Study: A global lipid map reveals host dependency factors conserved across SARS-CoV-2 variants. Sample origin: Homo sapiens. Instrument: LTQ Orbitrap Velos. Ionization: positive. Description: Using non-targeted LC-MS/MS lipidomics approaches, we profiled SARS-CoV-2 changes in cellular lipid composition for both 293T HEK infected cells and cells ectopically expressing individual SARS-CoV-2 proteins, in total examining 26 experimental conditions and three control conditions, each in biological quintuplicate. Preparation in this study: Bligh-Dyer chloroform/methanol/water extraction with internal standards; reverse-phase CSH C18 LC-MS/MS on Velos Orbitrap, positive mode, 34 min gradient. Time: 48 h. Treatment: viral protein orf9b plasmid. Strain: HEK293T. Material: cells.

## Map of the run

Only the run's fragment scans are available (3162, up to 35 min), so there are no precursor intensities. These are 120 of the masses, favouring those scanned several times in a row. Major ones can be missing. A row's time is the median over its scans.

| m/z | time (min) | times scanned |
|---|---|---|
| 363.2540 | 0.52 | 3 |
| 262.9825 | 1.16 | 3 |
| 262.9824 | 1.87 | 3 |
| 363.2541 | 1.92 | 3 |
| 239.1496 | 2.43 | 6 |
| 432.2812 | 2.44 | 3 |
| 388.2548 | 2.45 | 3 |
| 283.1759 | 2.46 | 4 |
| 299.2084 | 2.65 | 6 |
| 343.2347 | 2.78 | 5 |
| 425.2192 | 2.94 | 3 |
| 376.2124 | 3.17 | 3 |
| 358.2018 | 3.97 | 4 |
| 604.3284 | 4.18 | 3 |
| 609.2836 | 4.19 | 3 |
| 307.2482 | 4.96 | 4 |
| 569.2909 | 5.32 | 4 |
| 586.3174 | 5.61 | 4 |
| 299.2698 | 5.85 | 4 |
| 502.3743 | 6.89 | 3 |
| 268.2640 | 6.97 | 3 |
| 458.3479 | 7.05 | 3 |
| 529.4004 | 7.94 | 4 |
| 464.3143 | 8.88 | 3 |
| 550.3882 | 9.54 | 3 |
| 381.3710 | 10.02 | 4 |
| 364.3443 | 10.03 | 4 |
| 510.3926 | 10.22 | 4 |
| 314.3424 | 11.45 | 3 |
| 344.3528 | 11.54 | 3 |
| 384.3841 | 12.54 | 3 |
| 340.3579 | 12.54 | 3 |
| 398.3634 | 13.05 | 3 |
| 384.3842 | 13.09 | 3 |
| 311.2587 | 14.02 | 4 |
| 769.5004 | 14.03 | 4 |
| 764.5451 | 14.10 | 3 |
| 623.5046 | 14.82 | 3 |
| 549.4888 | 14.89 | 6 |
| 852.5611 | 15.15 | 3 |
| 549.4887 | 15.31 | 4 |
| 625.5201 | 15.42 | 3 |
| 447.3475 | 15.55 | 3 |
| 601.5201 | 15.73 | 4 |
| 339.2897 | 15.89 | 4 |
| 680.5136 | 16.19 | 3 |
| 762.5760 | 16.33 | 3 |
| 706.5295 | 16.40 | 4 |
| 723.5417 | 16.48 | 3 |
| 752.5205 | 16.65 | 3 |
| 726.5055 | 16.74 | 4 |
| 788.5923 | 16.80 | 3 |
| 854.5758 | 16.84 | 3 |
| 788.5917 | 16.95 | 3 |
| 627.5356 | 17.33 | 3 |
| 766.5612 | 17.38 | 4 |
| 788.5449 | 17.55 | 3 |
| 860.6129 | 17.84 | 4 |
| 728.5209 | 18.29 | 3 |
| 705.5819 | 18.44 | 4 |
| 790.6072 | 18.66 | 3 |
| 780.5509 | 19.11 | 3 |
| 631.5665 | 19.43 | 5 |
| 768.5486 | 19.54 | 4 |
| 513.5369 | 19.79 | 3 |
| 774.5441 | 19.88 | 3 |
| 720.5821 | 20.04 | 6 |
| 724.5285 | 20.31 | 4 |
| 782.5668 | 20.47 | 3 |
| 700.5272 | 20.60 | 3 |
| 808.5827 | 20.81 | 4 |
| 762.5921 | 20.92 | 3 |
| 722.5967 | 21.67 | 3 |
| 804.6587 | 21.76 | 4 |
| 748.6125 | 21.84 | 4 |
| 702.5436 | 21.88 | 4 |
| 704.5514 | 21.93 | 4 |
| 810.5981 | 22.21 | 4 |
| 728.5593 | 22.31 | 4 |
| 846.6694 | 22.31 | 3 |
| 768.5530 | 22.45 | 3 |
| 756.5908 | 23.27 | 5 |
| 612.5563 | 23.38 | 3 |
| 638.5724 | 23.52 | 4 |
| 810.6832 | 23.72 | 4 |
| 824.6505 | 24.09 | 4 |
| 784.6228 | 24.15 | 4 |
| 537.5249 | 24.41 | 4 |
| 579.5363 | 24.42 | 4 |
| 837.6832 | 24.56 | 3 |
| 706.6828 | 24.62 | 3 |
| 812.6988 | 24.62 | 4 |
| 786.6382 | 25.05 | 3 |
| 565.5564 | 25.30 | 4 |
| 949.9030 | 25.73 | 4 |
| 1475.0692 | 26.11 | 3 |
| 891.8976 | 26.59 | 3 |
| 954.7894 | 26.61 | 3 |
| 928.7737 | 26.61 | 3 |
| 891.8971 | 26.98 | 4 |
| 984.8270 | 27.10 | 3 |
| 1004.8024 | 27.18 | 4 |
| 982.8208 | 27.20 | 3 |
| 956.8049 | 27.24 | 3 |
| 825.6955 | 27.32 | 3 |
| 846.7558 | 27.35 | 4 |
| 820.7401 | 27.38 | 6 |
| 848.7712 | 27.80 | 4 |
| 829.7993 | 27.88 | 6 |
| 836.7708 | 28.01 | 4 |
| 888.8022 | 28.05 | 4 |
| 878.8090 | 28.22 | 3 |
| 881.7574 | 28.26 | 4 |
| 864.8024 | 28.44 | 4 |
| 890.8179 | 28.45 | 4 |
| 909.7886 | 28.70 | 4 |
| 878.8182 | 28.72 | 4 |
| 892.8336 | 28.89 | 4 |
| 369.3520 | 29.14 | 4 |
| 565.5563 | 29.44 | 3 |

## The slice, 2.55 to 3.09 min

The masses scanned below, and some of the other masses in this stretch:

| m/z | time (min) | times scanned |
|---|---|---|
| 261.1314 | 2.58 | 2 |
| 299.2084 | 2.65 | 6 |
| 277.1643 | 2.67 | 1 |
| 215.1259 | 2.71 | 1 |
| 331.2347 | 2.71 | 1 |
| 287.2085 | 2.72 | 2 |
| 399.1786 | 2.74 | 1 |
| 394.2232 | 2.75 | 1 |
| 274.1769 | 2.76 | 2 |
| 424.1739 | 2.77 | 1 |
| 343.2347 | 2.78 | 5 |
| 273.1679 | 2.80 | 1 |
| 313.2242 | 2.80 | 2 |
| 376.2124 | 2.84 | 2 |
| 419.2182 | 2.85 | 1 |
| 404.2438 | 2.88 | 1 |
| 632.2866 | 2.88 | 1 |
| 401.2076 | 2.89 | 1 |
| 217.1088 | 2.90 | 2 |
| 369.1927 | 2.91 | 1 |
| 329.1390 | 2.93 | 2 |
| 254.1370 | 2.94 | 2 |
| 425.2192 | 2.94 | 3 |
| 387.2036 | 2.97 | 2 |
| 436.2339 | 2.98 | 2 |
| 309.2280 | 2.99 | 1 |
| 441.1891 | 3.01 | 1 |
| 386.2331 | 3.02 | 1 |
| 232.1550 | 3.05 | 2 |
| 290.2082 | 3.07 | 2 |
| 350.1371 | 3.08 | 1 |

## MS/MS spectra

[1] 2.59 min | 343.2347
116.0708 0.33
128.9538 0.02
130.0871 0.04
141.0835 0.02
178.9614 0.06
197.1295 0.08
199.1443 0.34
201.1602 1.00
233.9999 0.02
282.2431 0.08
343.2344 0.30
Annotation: Candidate ion formulas, none certain: C16H31N4O4+ 0.13. By mass alone: 116.0708 C5H10NO2+.

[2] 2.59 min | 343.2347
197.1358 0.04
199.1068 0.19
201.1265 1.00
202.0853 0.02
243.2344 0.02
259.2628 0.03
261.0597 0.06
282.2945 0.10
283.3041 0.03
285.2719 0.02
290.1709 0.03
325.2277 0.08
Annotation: Candidate ion formulas, none certain: C16H31N4O4+ 0.10.

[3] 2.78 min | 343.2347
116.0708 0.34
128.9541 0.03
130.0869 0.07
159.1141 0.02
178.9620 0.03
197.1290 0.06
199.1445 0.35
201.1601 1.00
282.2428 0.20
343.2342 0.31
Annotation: Candidate ion formulas, none certain: C16H31N4O4+ 0.50. By mass alone: 130.0869 C6H12NO2+, 116.0708 C5H10NO2+.

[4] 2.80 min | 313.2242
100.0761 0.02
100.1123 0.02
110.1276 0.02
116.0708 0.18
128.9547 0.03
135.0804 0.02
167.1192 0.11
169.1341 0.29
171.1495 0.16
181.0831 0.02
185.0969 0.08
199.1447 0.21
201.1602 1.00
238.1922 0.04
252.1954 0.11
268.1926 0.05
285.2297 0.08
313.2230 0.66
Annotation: Candidate ion formulas, none certain: C15H29N4O3+ 0.13. By mass alone: 171.1495 C9H19N2O+, 169.1341 C9H17N2O+, 116.0708 C5H10NO2+.

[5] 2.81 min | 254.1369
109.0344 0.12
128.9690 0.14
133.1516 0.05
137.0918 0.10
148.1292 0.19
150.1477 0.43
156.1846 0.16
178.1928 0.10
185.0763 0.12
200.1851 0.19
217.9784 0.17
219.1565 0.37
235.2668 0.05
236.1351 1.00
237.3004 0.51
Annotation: Tentative composition C11H21NNaO4+. This ion alone may not settle the call. Some main peaks are unassigned, so the spectrum may be mixed.

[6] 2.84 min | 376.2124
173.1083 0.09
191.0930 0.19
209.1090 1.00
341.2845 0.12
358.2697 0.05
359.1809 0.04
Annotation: Composition C21H30NO5+; not identified further. A better scan would help confirm this. Some main peaks are unassigned, so the spectrum may be mixed.

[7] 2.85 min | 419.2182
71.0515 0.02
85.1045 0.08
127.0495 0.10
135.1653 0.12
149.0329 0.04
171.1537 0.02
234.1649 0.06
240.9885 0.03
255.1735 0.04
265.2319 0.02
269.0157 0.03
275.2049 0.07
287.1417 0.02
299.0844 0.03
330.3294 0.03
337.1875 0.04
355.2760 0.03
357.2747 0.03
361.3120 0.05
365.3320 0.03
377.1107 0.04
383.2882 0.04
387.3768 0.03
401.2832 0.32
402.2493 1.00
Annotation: Tentative composition C22H31N2O6+. This ion alone may not settle the call. Some main peaks are unassigned, so the spectrum may be mixed.

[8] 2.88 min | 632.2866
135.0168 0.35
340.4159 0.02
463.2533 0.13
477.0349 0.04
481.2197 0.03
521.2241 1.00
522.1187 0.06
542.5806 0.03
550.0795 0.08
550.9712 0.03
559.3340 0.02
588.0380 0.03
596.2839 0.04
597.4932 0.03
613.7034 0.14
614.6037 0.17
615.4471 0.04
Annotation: Candidate ion formulas, none certain: C31H47NNaO9S+ 0.15.

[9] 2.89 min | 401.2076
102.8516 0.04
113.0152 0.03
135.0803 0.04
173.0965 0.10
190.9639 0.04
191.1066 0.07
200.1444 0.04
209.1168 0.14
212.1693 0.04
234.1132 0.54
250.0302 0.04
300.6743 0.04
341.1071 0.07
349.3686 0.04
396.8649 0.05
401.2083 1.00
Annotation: Tentative composition C22H29N2O5+.
Peak assignments:
135.0803 C9H11O+
173.0965 C12H13O+
191.1066 C12H15O2+
200.1444 C14H18N+
209.1168 C12H17O3+ (C10H12N2O2 lost)
234.1132 C13H16NO3+ (C9H13NO2 lost)
401.2083 C22H29N2O5+ precursor

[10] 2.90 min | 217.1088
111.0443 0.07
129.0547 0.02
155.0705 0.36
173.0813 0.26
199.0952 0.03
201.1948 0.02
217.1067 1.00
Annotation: By mass alone: 173.0813 C8H13O4+, 155.0705 C8H11O3+, 129.0547 C6H9O3+, 111.0443 C6H7O2+.

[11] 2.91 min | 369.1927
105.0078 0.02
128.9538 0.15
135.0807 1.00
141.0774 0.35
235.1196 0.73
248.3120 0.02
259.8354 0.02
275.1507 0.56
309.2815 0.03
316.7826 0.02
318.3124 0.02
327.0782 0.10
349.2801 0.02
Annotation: Tentative composition C20H25N4O3+.
Peak assignments:
135.0807 C9H11O+
141.0774 C5H9N4O+
235.1196 C11H15N4O2+ (C9H10O lost)
275.1507 C14H19N4O2+ (C6H6O lost)

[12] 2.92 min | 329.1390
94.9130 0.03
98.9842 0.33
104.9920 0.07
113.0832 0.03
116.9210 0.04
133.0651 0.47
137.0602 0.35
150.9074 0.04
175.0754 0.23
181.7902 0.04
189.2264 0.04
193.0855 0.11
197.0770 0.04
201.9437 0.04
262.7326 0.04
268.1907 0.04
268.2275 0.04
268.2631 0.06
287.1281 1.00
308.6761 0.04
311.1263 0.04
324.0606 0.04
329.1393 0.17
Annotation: Tentative composition C19H21O5+.
Peak assignments:
133.0651 C9H9O+ (C10H12O4 lost)
137.0602 C8H9O2+ (C11H12O3 lost)
175.0754 C11H11O2+ (C8H10O3 lost)
193.0855 C11H13O3+ (C8H8O2 lost)
287.1281 C17H19O4+ (C2H2O lost)
329.1393 C19H21O5+ precursor

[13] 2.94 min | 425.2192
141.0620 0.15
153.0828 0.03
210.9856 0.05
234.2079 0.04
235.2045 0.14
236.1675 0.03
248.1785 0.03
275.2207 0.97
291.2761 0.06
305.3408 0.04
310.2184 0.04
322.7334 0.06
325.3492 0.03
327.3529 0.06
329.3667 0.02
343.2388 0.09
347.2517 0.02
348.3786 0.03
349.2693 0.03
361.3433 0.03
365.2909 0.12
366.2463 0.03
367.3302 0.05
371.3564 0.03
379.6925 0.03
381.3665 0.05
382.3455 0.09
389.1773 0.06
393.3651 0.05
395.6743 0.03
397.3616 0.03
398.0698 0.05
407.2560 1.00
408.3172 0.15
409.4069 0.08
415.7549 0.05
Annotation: Composition C23H29N4O4+; not identified further. A better scan would help confirm this. Some main peaks are unassigned, so the spectrum may be mixed.

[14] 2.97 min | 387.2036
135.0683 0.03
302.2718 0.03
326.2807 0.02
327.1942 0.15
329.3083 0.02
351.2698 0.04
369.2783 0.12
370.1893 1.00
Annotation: Composition C20H27N4O4+; not identified further. A better scan would help confirm this. Some main peaks are unassigned, so the spectrum may be mixed.

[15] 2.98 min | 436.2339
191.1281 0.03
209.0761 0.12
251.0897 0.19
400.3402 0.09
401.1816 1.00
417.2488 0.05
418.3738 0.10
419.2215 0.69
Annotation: Composition C23H34NO7+; not identified further. A better scan would help confirm this.

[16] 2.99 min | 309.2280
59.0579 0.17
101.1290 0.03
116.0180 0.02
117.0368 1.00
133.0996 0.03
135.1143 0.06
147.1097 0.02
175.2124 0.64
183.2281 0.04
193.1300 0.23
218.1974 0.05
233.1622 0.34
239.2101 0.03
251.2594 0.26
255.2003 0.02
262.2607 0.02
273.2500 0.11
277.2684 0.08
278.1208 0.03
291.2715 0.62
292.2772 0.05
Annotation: Tentative composition C15H33O6+. A better scan would help confirm this. Some main peaks are unassigned, so the spectrum may be mixed.

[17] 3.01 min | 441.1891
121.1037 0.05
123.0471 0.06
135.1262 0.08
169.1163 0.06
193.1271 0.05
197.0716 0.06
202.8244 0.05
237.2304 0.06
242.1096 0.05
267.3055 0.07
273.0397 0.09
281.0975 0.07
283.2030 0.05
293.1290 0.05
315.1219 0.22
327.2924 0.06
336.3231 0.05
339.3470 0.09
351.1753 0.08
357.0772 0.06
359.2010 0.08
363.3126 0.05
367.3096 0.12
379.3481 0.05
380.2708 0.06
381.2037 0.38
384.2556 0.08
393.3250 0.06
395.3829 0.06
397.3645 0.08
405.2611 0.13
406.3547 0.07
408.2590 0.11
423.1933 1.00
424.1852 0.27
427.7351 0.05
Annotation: Tentative composition C23H30NaO7+. Some main peaks are unassigned, so the spectrum may be mixed.

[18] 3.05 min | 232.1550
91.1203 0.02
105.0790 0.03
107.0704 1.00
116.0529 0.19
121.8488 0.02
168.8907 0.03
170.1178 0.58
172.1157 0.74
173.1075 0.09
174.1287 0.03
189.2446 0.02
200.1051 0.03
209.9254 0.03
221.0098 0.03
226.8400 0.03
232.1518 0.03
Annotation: Composition C11H22NO4+; not identified further. A better scan would help confirm this.
Peak assignments:
107.0704 C4H11O3+ (C7H11NO lost)
170.1178 C9H16NO2+ (C2H6O2 lost)

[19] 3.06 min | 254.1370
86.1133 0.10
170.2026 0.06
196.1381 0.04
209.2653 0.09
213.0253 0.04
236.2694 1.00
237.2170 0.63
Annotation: Tentative composition C11H21NNaO4+. This ion alone may not settle the call. Some main peaks are unassigned, so the spectrum may be mixed.

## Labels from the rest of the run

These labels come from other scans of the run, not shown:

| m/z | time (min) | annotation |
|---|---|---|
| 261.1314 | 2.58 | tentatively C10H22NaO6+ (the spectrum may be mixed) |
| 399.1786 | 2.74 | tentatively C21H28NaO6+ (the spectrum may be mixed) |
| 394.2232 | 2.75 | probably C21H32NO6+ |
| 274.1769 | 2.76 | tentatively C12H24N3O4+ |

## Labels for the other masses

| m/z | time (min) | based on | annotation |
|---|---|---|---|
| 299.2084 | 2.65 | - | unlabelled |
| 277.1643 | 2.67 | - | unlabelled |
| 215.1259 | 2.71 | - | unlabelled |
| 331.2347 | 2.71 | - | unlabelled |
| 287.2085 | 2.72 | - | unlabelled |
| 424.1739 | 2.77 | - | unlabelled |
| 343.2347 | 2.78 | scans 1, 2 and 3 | unlabelled |
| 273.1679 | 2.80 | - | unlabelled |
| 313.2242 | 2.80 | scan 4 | unlabelled |
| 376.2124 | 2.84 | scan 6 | probably C21H30NO5+ (the spectrum may be mixed) |
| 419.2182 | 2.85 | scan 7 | tentatively C22H31N2O6+ (the spectrum may be mixed) |
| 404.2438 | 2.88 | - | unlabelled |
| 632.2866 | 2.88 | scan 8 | unlabelled |
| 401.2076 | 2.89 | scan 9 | tentatively C22H29N2O5+ |
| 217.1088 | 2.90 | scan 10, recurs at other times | unlabelled (perhaps background, or a peak's tail) |
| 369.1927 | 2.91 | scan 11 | tentatively C20H25N4O3+ |
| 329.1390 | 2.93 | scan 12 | tentatively C19H21O5+ |
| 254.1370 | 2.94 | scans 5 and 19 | tentatively C11H21NNaO4+ (the spectrum may be mixed) |
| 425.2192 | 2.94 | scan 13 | probably C23H29N4O4+ (the spectrum may be mixed) |
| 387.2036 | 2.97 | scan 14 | probably C20H27N4O4+ (the spectrum may be mixed) |
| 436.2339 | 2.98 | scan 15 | probably C23H34NO7+ |
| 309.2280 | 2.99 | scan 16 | tentatively C15H33O6+ (the spectrum may be mixed) |
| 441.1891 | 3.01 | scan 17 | tentatively C23H30NaO7+ (the spectrum may be mixed) |
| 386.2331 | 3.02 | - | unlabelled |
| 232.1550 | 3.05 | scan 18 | probably C11H22NO4+ |
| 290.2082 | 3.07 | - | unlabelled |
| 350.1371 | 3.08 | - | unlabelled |